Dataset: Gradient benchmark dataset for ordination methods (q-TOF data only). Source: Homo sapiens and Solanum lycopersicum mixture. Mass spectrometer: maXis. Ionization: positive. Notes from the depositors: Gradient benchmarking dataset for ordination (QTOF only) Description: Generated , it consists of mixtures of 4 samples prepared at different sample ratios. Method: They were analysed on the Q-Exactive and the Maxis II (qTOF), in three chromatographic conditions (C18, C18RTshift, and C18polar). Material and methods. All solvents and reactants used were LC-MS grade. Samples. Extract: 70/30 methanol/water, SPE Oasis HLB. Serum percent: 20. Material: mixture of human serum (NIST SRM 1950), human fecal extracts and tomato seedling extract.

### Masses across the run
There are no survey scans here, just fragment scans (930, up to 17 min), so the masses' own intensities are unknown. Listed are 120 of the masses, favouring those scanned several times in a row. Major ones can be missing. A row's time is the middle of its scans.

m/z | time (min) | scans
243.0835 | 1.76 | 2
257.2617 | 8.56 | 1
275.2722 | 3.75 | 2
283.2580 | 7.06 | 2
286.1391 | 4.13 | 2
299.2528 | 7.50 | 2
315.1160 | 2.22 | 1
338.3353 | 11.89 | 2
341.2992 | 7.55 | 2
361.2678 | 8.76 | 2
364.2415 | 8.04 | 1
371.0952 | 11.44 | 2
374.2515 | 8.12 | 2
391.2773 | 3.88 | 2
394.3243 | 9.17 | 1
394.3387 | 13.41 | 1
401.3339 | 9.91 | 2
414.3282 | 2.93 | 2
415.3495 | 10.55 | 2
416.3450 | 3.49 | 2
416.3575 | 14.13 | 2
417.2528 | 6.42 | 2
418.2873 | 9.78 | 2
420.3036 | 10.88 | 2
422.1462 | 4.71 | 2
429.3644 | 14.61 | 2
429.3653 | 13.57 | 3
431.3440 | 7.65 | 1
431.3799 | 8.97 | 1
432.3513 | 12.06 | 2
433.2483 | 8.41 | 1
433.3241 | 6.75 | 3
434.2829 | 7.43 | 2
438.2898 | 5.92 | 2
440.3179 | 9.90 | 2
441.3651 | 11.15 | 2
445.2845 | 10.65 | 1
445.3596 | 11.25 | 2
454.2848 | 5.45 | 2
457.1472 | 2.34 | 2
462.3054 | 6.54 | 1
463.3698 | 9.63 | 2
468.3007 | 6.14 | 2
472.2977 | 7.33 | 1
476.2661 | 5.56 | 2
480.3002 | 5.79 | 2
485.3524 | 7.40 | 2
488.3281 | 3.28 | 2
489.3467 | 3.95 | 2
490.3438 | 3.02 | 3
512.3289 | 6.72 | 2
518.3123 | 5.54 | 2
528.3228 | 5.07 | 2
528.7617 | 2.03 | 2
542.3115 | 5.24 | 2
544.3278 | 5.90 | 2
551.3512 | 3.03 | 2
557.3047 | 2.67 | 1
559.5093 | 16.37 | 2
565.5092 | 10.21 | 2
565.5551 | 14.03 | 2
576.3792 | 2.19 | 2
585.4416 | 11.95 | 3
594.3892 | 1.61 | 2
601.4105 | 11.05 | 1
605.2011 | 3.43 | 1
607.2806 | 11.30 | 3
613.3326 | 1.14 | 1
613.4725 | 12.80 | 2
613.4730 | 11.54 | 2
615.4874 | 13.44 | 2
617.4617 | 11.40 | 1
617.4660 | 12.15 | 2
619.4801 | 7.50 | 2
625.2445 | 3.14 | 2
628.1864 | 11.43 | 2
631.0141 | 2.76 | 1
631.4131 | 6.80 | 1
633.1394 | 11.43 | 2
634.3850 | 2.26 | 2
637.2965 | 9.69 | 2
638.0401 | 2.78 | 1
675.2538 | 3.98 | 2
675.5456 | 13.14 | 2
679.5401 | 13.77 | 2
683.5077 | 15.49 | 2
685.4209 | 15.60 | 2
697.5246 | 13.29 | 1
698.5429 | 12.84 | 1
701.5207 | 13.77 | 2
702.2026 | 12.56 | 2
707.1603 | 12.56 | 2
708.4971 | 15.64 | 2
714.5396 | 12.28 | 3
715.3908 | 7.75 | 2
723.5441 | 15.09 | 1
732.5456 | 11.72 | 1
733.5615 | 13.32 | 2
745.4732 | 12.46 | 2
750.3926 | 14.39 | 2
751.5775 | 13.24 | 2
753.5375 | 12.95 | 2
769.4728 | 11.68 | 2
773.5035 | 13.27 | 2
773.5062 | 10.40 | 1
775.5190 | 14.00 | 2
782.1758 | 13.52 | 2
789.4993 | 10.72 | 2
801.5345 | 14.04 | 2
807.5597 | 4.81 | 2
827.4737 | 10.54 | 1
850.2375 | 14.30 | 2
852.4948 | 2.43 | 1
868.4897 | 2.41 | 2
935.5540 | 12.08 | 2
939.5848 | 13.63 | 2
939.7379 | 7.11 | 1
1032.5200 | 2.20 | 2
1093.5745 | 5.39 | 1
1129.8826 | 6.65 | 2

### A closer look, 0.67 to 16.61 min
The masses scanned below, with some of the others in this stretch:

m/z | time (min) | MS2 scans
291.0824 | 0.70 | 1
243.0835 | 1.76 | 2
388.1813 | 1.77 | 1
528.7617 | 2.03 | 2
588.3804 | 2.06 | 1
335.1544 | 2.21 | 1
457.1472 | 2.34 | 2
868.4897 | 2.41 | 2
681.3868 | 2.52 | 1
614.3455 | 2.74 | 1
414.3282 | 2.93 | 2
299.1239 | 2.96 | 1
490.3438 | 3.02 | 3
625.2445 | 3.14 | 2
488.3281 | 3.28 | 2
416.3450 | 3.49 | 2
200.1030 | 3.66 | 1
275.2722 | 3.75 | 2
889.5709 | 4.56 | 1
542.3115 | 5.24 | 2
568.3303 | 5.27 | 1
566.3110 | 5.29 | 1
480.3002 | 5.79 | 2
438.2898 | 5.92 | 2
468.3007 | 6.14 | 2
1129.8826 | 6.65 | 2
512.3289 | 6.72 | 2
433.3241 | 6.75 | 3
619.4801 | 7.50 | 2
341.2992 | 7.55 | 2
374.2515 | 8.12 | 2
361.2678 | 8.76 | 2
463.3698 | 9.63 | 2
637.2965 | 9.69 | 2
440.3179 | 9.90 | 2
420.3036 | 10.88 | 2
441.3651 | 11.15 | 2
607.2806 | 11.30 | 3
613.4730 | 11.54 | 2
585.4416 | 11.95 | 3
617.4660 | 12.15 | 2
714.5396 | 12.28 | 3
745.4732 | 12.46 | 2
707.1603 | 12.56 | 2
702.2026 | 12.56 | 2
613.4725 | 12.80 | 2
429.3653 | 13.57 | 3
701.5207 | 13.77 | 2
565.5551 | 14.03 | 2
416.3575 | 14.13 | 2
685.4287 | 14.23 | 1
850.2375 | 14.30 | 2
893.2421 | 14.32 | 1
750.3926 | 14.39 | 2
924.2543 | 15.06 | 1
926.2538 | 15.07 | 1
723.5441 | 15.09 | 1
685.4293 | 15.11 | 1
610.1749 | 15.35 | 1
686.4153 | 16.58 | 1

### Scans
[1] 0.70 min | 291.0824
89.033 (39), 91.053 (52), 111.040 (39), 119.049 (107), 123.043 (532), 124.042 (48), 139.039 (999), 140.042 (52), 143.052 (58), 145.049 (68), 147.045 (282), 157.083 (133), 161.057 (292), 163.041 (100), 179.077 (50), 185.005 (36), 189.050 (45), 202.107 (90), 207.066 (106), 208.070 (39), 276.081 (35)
Likely epicatechin, Oc1cc(O)c2c(c1)OC(c1ccc(O)c(O)c1)C(O)C2 (C15H14O6, [M+H]+). (p = 0.80). Class: Flavonoids.
Peaks:
  91.053: C7H7+ benzyl/tropylium
  119.049: C8H7O+
  123.043: C7H7O2+
  139.039: C7H7O3+
  145.049: C6H9O4+
  147.045: C9H7O2+
  207.066: C11H11O4+ (C4H4O2 lost)
Chance of each structure for C15H14O6 [M+H]+:
  epicatechin, Oc1cc(O)c2c(c1)OC(c1ccc(O)c(O)c1)C(O)C2 (80%)
  something else (20%)

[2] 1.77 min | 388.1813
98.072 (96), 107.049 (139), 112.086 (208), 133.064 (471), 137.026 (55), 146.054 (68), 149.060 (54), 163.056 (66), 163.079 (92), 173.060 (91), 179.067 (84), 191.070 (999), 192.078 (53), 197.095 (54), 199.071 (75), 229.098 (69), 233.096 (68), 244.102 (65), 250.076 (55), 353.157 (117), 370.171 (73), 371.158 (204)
Tentative composition C20H26N3O5+. (p = 0.77).
Peaks:
  98.072: C4H8N3+
  107.049: C7H7O+
  112.086: C5H10N3+
  133.064: C9H9O+
  146.054: C4H8N3O3+
  149.060: C9H9O2+
  163.056: C13H7+
  173.060: C11H9O2+
  179.067: C5H11N2O5+
  191.070: C11H11O3+
  192.078: C9H10N3O2+
  197.095: C14H13O+
  199.071: C8H11N2O4+
  233.096: C17H13O+
  371.158: C20H23N2O5+ (NH3 lost)

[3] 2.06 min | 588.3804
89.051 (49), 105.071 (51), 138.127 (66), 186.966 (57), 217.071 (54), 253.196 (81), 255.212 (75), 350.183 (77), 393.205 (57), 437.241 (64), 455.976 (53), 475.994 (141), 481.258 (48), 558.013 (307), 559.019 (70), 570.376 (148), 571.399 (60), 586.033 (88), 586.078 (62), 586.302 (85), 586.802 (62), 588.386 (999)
Tentative composition C34H52NO7+. The selected precursor is its M+2 isotope peak.

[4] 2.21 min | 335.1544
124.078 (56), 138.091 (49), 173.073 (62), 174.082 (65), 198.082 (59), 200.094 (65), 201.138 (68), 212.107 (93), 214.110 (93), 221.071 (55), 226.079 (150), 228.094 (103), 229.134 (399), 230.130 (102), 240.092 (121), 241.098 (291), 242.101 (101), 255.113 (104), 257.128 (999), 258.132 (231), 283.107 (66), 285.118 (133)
Reads as calcium adduct ion (CaC15H25N3O3+). (p = 0.64)

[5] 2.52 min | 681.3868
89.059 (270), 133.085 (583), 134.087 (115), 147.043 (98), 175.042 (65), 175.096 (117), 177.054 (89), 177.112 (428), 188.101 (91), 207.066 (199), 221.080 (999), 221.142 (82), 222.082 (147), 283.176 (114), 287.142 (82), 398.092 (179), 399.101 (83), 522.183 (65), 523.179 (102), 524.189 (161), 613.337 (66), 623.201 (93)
Tentative composition C36H57O12+. This ion alone may not settle the call. (p = 0.54).
Peaks:
  89.059: C4H9O2+
  133.085: C6H13O3+
  147.043: C9H7O2+
  175.096: C8H15O4+
  177.054: C10H9O3+
  177.112: C8H17O4+
  207.066: C11H11O4+
  221.080: C12H13O4+
  283.176: C12H27O7+
  287.142: C21H19O+
  613.337: C35H49O9+

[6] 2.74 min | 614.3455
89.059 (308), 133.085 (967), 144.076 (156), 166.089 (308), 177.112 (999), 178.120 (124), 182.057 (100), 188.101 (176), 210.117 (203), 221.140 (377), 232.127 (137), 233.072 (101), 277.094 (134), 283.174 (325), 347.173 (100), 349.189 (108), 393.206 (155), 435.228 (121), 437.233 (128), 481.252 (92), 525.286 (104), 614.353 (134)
Tentative composition C33H53KNO7+. This ion alone may not settle the call. (p = 0.59).
Peaks:
  182.057: C7H13KNO2+
  233.072: C15H14K+
  283.174: C12H27O7+
  393.206: C20H34KO5+
  435.228: C26H36KO3+

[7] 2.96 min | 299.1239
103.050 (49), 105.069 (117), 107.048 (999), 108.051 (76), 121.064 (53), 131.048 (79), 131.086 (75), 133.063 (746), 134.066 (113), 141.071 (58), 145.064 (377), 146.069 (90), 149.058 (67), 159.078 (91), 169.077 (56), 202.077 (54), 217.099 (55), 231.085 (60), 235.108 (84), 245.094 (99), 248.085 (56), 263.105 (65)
[M+H]+ of C18H18O4; probably Enterolactone, O=C1OCC(Cc2cccc(O)c2)C1Cc1cccc(O)c1 or a near isomer. (p = 0.87). Class: Furanoid lignans.
Peaks:
  105.069: C8H9+
  107.048: C7H7O+
  121.064: C8H9O+
  131.048: C9H7O+
  131.086: C10H11+
  133.063: C9H9O+
  141.071: C11H9+
  145.064: C10H9O+
  149.058: C9H9O2+
  217.099: C17H13+
  245.094: C18H13O+ (3 H2O lost)
  263.105: C18H15O2+ (2 H2O lost)
Chance of each structure for C18H18O4 [M+H]+:
  Enterolactone, O=C1OCC(Cc2cccc(O)c2)C1Cc1cccc(O)c1 (42%)
  something else (58%)

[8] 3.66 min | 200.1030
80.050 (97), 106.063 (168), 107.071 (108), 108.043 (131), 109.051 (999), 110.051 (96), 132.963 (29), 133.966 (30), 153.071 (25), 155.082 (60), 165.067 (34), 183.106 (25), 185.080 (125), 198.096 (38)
Tentative composition C8H14N3O3+. This scan alone may not settle the call. (p = 0.67).
Peaks:
  80.050: C5H6N+
  107.071: C4H11O3+ (C4H3N3 lost)
  108.043: C6H6NO+ (C2H8N2O2 lost)
  155.082: C7H11N2O2+ (CH3NO lost)

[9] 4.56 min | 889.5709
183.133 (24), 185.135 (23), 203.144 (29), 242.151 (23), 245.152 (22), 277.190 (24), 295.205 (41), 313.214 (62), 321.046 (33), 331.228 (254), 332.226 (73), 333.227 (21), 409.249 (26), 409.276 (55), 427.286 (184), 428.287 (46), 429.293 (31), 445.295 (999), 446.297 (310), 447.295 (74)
Tentative composition C54H81O10+. (p = 0.77).
Peaks:
  295.205: C21H27O+
  313.214: C21H29O2+
  331.228: C21H31O3+
  445.295: C27H41O5+
  447.295: C23H43O8+

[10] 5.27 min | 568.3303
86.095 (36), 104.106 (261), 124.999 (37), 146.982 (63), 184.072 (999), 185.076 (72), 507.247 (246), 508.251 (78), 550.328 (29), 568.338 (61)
A weak lead: PC 18:1;O2, C26H50NO10P, [M+H]+. This scan alone may not settle the call. (p = 0.66).
Peaks:
  104.106: C5H14NO+
  184.072: C5H15NO4P+

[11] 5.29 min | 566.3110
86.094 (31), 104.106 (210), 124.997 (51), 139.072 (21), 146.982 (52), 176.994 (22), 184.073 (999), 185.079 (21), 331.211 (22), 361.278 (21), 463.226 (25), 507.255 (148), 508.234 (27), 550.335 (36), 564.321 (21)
Tentative composition C26H49NO10P+. (p = 0.63).
Peaks:
  104.106: C5H14NO+
  146.982: C4H4O4P+
  184.073: C5H15NO4P+

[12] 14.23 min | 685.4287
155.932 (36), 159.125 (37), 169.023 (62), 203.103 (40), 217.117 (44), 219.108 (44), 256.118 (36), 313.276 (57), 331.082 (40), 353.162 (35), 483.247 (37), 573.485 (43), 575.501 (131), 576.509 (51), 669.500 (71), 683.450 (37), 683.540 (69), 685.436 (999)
Tentative composition C42H63NaO4P+. This ion alone may not settle the call.

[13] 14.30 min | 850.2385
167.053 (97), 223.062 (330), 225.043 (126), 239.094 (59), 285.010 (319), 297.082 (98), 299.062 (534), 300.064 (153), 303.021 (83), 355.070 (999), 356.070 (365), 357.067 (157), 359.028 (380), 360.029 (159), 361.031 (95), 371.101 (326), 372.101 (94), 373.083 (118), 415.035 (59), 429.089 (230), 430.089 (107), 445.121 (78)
Reads as siloxane background ion. (p = 0.95)

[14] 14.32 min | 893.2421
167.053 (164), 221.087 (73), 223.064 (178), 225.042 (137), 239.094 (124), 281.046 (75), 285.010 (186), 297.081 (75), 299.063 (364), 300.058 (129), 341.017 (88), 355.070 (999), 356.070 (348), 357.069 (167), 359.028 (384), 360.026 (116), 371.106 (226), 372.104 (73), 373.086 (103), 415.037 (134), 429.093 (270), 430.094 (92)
Reads as siloxane background ion. (p = 0.95)

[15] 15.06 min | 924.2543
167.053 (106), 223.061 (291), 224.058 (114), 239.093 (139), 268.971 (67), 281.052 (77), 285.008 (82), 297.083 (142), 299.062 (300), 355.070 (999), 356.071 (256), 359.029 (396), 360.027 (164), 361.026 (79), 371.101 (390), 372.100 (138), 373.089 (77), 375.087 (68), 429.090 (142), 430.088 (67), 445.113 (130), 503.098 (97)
Reads as siloxane background ion. (p = 0.95)

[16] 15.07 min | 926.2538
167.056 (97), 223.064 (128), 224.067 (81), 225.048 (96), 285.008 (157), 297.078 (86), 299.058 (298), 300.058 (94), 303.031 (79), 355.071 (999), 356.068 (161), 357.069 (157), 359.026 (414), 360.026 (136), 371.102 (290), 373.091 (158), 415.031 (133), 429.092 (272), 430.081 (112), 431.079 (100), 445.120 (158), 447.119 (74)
Reads as siloxane background ion. (p = 0.95)

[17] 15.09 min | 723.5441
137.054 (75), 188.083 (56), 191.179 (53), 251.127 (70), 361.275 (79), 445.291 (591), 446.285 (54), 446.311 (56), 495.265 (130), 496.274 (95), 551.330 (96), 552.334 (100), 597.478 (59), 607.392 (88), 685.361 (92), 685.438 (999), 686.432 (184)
Tentative composition C40H76NaO9+. This ion alone may not settle the call.

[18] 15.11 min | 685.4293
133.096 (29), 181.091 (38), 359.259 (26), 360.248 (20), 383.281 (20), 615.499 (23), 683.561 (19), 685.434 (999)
Tentative composition C42H63NaO4P+. This ion alone may not settle the call.

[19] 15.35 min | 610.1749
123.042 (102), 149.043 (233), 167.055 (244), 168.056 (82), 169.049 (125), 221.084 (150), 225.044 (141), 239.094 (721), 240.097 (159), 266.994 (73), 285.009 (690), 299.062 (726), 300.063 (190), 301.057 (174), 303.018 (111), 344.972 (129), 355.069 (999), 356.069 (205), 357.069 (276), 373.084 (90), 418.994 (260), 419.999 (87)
Reads as siloxane background ion. (p = 0.95)

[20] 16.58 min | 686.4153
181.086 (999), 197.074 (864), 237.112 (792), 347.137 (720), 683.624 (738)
Likely formula C44H57NO4 ([M+Na]+, ion C44H57NNaO4+). This ion alone may not settle the call. (p = 0.84).
Peaks:
  181.086: C10H13O3+
  347.137: C24H20NaO+

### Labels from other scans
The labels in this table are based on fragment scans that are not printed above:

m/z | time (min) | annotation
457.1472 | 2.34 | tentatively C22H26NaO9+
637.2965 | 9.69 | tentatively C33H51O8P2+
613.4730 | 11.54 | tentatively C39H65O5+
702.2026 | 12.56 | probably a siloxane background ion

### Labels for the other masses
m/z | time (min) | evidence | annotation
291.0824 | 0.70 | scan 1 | likely epicatechin, C15H14O6 [M+H]+
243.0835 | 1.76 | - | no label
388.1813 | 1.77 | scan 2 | tentatively C20H26N3O5+
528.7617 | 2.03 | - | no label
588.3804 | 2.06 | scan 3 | perhaps an isotope peak of C34H52NO7+
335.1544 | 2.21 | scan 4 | probably a calcium adduct ion
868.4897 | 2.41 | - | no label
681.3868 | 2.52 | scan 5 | tentatively C36H57O12+
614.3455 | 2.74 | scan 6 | tentatively C33H53KNO7+
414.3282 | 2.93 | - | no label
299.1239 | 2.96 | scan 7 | likely Enterolactone or an isomer, C18H18O4 [M+H]+
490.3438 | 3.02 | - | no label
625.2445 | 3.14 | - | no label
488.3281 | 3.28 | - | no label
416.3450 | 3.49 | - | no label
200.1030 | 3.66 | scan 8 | tentatively C8H14N3O3+
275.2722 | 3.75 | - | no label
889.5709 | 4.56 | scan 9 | tentatively C54H81O10+
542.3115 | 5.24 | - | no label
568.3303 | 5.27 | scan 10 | tentatively PC 18:1;O2, C26H50NO10P [M+H]+
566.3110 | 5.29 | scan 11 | tentatively C26H49NO10P+
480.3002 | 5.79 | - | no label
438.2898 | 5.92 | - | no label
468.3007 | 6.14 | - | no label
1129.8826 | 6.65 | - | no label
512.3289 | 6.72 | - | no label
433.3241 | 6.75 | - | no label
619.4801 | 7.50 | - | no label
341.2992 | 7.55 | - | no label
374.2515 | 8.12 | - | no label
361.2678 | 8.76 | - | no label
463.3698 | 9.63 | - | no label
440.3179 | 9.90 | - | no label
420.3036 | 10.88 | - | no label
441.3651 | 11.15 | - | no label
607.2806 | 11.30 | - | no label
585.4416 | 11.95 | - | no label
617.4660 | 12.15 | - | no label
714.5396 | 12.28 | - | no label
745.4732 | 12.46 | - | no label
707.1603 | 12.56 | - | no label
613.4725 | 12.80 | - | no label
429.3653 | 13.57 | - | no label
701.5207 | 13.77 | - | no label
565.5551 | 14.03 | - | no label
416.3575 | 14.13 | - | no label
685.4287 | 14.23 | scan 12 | tentatively C42H63NaO4P+
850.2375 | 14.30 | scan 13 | probably a siloxane background ion
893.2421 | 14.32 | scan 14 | probably a siloxane background ion
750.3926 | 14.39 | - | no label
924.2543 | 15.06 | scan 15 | probably a siloxane background ion
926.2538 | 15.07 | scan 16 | probably a siloxane background ion
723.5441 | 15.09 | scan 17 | tentatively C40H76NaO9+
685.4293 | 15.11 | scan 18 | tentatively C42H63NaO4P+
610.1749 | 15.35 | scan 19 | probably a siloxane background ion
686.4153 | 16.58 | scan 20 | probably C44H57NO4 [M+Na]+